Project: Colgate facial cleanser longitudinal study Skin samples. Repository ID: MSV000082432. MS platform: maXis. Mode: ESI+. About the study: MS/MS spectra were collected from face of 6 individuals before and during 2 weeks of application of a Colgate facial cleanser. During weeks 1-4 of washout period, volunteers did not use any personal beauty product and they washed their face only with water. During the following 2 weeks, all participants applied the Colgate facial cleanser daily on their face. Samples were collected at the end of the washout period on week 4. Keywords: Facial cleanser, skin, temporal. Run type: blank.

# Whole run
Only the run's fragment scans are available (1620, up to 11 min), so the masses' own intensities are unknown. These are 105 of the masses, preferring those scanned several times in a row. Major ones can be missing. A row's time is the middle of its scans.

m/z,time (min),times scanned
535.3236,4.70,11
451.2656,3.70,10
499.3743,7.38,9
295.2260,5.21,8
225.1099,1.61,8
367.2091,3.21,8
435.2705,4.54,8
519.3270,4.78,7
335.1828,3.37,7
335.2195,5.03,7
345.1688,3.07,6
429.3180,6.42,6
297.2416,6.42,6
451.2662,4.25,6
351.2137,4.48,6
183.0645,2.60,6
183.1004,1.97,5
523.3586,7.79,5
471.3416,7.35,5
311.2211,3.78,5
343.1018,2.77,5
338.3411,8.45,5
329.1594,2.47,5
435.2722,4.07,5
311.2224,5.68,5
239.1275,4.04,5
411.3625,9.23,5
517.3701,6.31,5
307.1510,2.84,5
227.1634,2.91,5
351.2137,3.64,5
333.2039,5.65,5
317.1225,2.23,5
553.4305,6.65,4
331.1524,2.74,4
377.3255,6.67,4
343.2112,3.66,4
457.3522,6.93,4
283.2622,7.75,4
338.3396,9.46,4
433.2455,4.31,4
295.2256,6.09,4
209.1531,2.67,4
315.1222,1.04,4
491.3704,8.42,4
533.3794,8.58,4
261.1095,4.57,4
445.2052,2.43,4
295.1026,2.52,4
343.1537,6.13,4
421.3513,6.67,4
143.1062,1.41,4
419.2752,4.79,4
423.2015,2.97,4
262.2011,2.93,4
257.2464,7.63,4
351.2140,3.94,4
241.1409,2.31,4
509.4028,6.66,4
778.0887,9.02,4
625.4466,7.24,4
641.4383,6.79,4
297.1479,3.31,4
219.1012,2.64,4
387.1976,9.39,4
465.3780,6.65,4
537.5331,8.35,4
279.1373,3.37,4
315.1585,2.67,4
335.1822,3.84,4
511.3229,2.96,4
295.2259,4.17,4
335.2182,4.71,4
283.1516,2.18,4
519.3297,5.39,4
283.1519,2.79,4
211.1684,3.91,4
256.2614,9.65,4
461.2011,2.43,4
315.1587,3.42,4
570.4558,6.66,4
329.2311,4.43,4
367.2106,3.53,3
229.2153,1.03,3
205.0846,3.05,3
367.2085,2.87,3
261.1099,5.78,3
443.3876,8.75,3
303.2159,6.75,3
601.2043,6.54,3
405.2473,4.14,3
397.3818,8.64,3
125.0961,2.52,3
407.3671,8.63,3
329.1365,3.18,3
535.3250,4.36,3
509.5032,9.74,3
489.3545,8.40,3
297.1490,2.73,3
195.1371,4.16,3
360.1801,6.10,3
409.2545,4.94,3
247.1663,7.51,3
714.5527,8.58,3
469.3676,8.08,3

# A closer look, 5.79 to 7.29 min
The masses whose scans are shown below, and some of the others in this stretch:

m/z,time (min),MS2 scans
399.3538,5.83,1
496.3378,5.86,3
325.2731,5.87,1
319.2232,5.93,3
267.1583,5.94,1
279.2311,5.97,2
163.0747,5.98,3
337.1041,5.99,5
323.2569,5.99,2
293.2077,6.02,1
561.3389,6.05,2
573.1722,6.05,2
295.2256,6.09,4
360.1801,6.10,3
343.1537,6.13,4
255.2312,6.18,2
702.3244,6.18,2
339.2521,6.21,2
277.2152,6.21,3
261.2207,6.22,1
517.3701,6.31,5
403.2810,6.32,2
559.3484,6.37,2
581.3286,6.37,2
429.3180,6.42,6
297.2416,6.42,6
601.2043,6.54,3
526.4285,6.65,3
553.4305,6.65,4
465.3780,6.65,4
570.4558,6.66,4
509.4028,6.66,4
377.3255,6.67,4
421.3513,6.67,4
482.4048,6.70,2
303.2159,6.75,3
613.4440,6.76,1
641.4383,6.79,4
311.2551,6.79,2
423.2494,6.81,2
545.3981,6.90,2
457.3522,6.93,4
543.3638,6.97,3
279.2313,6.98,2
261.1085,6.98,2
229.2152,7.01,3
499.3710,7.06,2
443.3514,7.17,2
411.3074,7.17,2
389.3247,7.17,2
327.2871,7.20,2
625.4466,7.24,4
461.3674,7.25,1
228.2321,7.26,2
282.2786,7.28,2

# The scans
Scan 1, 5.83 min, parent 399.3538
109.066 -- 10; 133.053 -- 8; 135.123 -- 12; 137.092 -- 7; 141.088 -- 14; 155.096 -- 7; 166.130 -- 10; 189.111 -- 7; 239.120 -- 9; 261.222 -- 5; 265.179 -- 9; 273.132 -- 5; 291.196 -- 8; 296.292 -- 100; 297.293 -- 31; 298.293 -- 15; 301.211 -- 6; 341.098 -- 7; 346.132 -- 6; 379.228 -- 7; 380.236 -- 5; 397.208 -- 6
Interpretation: Ion C23H47N2O3+, likely [M+H]+ of C23H46N2O3; structure open. A better scan would help confirm this. Confidence 0.83.
Peak assignments:
137.092 C4H13N2O3+
296.292 C19H38NO+
Structure candidates for C23H46N2O3 [M+H]+, most likely first:
pendecamaine, CCCCCCCCCCCCCCCC(=O)NCCC[N+](C)(C)CC(=O)[O-], p=0.39
other, p=0.61

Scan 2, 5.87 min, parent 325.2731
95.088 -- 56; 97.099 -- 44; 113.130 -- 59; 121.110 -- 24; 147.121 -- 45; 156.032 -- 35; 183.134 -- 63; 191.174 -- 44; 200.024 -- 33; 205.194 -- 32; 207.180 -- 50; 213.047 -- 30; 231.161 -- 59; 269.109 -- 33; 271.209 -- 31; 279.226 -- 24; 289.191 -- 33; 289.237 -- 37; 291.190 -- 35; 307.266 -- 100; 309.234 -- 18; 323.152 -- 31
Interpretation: Best ion formula, uncertain: C20H37O3+. Much of the strong signal is not assigned to this ion.

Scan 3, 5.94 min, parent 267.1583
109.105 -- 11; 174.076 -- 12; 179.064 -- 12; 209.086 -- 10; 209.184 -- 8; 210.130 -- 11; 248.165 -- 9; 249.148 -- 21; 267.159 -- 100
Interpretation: Best ion formula, uncertain: C15H23O4+.

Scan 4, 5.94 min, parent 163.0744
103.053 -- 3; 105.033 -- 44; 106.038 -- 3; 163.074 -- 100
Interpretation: Best ion formula, uncertain: C10H11O2+. Confidence 0.62.
Peak assignments:
103.053 C8H7+ loss of C2H4O2
105.033 C7H5O+ loss of C3H6O
163.074 C10H11O2+ (precursor)
Structure candidates for C10H10O2 [M+H]+, most likely first:
Benzoylacetone, CC(=O)CC(=O)c1ccccc1, p=0.45
other, p=0.55

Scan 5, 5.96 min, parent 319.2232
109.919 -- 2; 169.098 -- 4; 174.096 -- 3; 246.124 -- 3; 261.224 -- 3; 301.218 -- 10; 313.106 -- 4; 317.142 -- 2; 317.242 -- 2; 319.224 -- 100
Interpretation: Composition C20H31O3+; not identified further. A better scan would help confirm this.

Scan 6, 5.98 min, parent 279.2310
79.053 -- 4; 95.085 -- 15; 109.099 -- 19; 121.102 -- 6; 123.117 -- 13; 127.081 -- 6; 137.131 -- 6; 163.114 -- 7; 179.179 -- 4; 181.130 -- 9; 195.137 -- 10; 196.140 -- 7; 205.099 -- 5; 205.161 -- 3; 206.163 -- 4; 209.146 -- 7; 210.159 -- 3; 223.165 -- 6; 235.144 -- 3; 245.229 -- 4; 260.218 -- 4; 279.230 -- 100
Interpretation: Composition C18H31O2+; not identified further. A better scan would help confirm this.

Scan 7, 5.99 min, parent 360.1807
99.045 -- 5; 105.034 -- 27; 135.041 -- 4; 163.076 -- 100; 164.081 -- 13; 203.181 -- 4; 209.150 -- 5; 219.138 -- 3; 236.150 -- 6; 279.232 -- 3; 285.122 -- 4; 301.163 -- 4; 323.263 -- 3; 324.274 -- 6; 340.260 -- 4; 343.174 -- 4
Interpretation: Tentatively Di(propylene glycol) dibenzoate, CC(COCC(C)OC(=O)c1ccccc1)OC(=O)c1ccccc1 (C20H22O5, [M+NH4]+). Confidence 0.61. Class: Benzene and substituted derivatives.
Peak assignments:
99.045 C5H7O2+
105.034 C7H5O+
163.076 C10H11O2+
Structure candidates for C20H22O5 [M+NH4]+, most likely first:
Di(propylene glycol) dibenzoate, CC(COCC(C)OC(=O)c1ccccc1)OC(=O)c1ccccc1, p=0.61
2-(2-benzoyloxypropoxy)propyl benzoate, CC(COC(=O)c1ccccc1)OCC(C)OC(=O)c1ccccc1, p=0.14
2-(1-benzoyloxypropan-2-yloxy)propyl benzoate, CC(COC(=O)c1ccccc1)OC(C)COC(=O)c1ccccc1, p=0.06
3-(3-benzoyloxypropoxy)propyl benzoate, O=C(OCCCOCCCOC(=O)c1ccccc1)c1ccccc1, p=0.04
other, p=0.15

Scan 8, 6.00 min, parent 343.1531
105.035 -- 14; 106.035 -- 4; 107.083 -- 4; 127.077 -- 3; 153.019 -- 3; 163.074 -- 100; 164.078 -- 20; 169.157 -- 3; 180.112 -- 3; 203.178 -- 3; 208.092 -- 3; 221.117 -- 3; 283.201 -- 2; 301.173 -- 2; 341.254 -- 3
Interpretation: Elutes with scan 7, and the two masses fit one molecule, C20H22O5, as [M+NH4]+ there and [M+H]+ here. [M+H]+ of C20H22O5; probably Di(propylene glycol) dibenzoate, CC(COCC(C)OC(=O)c1ccccc1)OC(=O)c1ccccc1 or a near isomer. A better scan would help confirm this. Confidence 0.70.
Peak assignments:
163.074 C10H11O2+
Structure candidates for C20H22O5 [M+H]+, most likely first:
Di(propylene glycol) dibenzoate, CC(COCC(C)OC(=O)c1ccccc1)OC(=O)c1ccccc1, p=0.38
other, p=0.62

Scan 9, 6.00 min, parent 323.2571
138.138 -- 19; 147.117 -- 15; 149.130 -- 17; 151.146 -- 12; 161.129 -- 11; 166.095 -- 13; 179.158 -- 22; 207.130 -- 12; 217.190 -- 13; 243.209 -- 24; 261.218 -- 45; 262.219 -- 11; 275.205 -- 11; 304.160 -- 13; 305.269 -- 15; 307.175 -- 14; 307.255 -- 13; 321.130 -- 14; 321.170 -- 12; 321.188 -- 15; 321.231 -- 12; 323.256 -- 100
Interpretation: Best ion formula, uncertain: C20H35O3+. Much of the strong signal is not assigned to this ion.

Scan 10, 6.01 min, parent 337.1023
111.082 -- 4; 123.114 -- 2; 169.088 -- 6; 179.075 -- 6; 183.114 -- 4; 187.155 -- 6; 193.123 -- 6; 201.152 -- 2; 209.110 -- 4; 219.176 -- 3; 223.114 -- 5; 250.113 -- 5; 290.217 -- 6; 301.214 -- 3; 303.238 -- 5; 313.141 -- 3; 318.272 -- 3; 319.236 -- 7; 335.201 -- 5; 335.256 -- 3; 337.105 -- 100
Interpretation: Best ion formula, uncertain: C18H18NaO5+. This ion alone may not settle the call.

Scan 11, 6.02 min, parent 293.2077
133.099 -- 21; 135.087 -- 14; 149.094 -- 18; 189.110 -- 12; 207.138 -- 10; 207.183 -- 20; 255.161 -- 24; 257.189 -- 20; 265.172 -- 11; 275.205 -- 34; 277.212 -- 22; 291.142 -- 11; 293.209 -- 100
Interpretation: Best ion formula, uncertain: C16H30NaO3+. This ion alone may not settle the call.

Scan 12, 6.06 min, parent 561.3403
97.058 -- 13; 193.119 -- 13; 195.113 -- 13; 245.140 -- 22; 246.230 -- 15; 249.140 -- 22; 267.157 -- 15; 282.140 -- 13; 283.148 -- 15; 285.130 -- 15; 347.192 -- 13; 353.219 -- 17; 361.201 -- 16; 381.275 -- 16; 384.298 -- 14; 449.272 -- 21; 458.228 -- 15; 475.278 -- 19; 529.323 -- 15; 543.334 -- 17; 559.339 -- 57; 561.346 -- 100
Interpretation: Best ion formula, uncertain: C32H49O8+. The call may need more than this one scan. Much of the strong signal is not assigned to this ion.

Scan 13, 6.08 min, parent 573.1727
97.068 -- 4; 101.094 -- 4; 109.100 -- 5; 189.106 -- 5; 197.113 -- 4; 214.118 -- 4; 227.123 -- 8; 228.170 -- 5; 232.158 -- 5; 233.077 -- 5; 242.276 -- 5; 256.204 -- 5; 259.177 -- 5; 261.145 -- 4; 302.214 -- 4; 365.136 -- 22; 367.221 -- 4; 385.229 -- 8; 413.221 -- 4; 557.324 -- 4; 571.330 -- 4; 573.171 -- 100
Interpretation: Composition C30H30NaO10+; not identified further. This ion alone may not settle the call.

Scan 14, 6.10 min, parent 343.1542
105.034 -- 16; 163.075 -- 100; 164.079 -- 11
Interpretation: Comes out with scan 7, and together they fit one molecule, C20H22O5, as [M+NH4]+ there and [M+H]+ here. Tentatively Di(propylene glycol) dibenzoate, CC(COCC(C)OC(=O)c1ccccc1)OC(=O)c1ccccc1 (C20H22O5, [M+H]+). Confidence 0.61. Class: Benzene and substituted derivatives.
Peak assignments:
105.034 C7H5O+
163.075 C10H11O2+
Structure candidates for C20H22O5 [M+H]+, most likely first:
Di(propylene glycol) dibenzoate, CC(COCC(C)OC(=O)c1ccccc1)OC(=O)c1ccccc1, p=0.61
2-(2-benzoyloxypropoxy)propyl benzoate, CC(COC(=O)c1ccccc1)OCC(C)OC(=O)c1ccccc1, p=0.11
3-(3-benzoyloxypropoxy)propyl benzoate, O=C(OCCCOCCCOC(=O)c1ccccc1)c1ccccc1, p=0.10
2-(1-benzoyloxypropan-2-yloxy)propyl benzoate, CC(COC(=O)c1ccccc1)OC(C)COC(=O)c1ccccc1, p=0.09
other, p=0.09

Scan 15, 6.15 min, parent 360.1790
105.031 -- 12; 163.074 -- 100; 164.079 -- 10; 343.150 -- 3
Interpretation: Comes out with scan 8, and the two masses fit one molecule, C20H22O5, as [M+H]+ there and [M+NH4]+ here. Tentatively Di(propylene glycol) dibenzoate, CC(COCC(C)OC(=O)c1ccccc1)OC(=O)c1ccccc1 (C20H22O5, [M+NH4]+). Confidence 0.63. Class: Benzene and substituted derivatives.
Peak assignments:
163.074 C10H11O2+
Structure candidates for C20H22O5 [M+NH4]+, most likely first:
Di(propylene glycol) dibenzoate, CC(COCC(C)OC(=O)c1ccccc1)OC(=O)c1ccccc1, p=0.63
2-(2-benzoyloxypropoxy)propyl benzoate, CC(COC(=O)c1ccccc1)OCC(C)OC(=O)c1ccccc1, p=0.14
2-(1-benzoyloxypropan-2-yloxy)propyl benzoate, CC(COC(=O)c1ccccc1)OC(C)COC(=O)c1ccccc1, p=0.06
3-(3-benzoyloxypropoxy)propyl benzoate, O=C(OCCCOCCCOC(=O)c1ccccc1)c1ccccc1, p=0.04
other, p=0.13

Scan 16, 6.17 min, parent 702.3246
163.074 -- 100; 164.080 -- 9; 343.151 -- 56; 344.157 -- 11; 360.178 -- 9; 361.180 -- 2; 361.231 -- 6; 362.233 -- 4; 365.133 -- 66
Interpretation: Appears at about the same time as scan 8, and together they fit one molecule, C20H22O5, as [M+H]+ there and [2M+NH4]+ here. [2M+NH4]+ of C20H22O5; a weak lead is Di(propylene glycol) dibenzoate, CC(COCC(C)OC(=O)c1ccccc1)OC(=O)c1ccccc1 or something close to it. This ion alone may not settle the call. Confidence 0.62.
Peak assignments:
163.074 C10H11O2+
343.151 C20H23O5+
360.178 C20H26NO5+
365.133 C29H17+

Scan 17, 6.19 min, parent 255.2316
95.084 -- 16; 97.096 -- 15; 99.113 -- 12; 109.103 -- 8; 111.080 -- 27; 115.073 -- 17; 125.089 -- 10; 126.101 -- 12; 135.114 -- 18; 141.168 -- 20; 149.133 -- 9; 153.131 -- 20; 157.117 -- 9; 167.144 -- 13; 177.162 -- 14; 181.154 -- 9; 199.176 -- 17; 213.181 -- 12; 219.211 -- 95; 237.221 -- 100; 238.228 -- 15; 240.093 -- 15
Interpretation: Precursor loses H2O to 237.221, 2 H2O to 219.211. Tentative formulas, best first: C16H31O2+ 0.94. Assuming C16H31O2+: fragments: 237.221 C16H29O+, 219.211 C16H27+, 177.162 C13H21+, 167.144 C11H19O+, 111.080 C7H11O+, 95.084 C7H11+. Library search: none.

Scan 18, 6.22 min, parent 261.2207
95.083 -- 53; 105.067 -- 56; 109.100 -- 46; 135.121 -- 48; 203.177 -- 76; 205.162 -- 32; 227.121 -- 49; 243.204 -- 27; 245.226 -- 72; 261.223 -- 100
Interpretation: Best ion formula, uncertain: C18H29O+.

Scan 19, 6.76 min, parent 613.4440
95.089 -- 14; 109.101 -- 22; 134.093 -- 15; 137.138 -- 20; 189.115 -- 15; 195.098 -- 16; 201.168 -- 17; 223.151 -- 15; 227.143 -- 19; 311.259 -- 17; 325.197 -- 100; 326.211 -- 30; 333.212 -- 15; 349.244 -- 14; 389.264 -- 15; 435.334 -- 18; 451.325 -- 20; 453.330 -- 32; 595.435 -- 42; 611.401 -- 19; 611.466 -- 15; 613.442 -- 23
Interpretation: Precursor loses H2O to 595.435. Fragments with one fitting formula: 109.101 C8H13+. Tentative formulas, best first: C33H61N2O8+ 0.43. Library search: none.

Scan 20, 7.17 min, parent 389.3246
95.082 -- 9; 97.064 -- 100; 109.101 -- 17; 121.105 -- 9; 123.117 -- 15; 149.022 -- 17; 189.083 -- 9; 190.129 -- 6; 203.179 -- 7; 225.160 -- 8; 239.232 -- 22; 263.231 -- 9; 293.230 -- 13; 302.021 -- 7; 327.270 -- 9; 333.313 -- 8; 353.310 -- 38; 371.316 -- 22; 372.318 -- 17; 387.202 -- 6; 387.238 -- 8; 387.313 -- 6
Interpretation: Composition C22H45O5+; not identified further. Confidence 0.90.
Peak assignments:
97.064 C6H9O+
109.101 C8H13+
123.117 C9H15+
203.179 C15H23+
293.230 C15H33O5+ loss of C7H12
371.316 C22H43O4+ loss of H2O

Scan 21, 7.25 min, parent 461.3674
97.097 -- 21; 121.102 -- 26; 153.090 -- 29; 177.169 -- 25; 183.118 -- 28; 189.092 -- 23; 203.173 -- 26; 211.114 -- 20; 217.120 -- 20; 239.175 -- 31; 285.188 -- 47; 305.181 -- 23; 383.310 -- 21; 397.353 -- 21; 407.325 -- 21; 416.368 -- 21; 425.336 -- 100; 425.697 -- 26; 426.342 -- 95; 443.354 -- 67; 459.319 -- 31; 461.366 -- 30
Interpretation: Precursor loses CH2O2 + H2O to 397.353. Fragments with one fitting formula: 121.102 C9H13+. No formula scored well. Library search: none.

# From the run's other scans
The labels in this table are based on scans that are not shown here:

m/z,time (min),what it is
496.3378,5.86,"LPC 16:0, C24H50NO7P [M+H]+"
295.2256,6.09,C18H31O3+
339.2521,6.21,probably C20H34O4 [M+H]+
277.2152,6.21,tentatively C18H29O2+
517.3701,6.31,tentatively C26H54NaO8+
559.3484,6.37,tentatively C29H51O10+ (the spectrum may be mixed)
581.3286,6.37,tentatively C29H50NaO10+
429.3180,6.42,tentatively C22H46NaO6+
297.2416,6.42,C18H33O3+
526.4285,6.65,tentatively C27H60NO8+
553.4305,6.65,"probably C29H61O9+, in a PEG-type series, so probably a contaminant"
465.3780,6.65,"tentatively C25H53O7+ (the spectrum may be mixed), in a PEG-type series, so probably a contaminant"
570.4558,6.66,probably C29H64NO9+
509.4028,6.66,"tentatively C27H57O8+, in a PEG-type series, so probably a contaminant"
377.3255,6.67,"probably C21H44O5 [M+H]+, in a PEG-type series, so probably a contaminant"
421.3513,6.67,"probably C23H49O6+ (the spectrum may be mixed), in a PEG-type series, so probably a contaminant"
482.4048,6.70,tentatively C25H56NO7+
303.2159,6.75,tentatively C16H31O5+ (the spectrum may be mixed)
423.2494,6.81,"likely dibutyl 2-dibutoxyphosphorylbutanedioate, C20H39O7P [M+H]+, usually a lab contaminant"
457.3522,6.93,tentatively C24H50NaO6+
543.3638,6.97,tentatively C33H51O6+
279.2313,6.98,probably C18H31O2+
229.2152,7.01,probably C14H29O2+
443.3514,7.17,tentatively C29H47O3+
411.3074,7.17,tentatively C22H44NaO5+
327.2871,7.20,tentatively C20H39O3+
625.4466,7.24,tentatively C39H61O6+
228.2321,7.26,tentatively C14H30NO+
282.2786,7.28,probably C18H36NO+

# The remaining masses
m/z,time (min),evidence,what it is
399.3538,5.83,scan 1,probably C23H46N2O3 [M+H]+
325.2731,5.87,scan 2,tentatively C20H37O3+ (the spectrum may be mixed)
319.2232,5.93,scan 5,probably C20H31O3+
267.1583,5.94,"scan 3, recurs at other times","tentatively C15H23O4+ (perhaps background, or a peak's tail)"
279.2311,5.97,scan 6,probably C18H31O2+
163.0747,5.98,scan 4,tentatively C10H11O2+
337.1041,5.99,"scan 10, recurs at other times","tentatively C18H18NaO5+ (perhaps background, or a peak's tail)"
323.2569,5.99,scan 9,tentatively C20H35O3+ (the spectrum may be mixed)
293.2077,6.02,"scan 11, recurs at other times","tentatively C16H30NaO3+ (perhaps background, or a peak's tail)"
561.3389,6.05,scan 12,tentatively C32H49O8+ (the spectrum may be mixed)
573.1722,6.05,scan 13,probably C30H30NaO10+
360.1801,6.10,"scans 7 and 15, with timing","probably [M+NH4]+ of the molecule that gives 343.1537 (likely Di(propylene glycol) dibenzoate or an isomer), usually a lab contaminant"
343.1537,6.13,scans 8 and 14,"likely Di(propylene glycol) dibenzoate or an isomer, C20H22O5 [M+H]+, usually a lab contaminant"
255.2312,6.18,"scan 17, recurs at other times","not assigned (perhaps background, or a peak's tail)"
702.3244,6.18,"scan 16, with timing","probably [2M+NH4]+ of the molecule that gives 343.1537 (likely Di(propylene glycol) dibenzoate or an isomer), usually a lab contaminant"
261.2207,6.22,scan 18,tentatively C18H29O+
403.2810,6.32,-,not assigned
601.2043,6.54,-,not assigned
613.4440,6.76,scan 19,not assigned
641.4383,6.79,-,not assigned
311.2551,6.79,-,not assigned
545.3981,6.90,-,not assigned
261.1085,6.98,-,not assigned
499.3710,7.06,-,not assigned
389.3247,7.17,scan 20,C22H45O5+
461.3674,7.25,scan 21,not assigned

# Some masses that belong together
- At 6.13 min, 3 masses probably come from one molecule, likely Di(propylene glycol) dibenzoate or an isomer (C20H22O5), usually a lab contaminant: 343.1537 [M+H]+, 360.1801 [M+NH4]+ and 702.3244 [2M+NH4]+.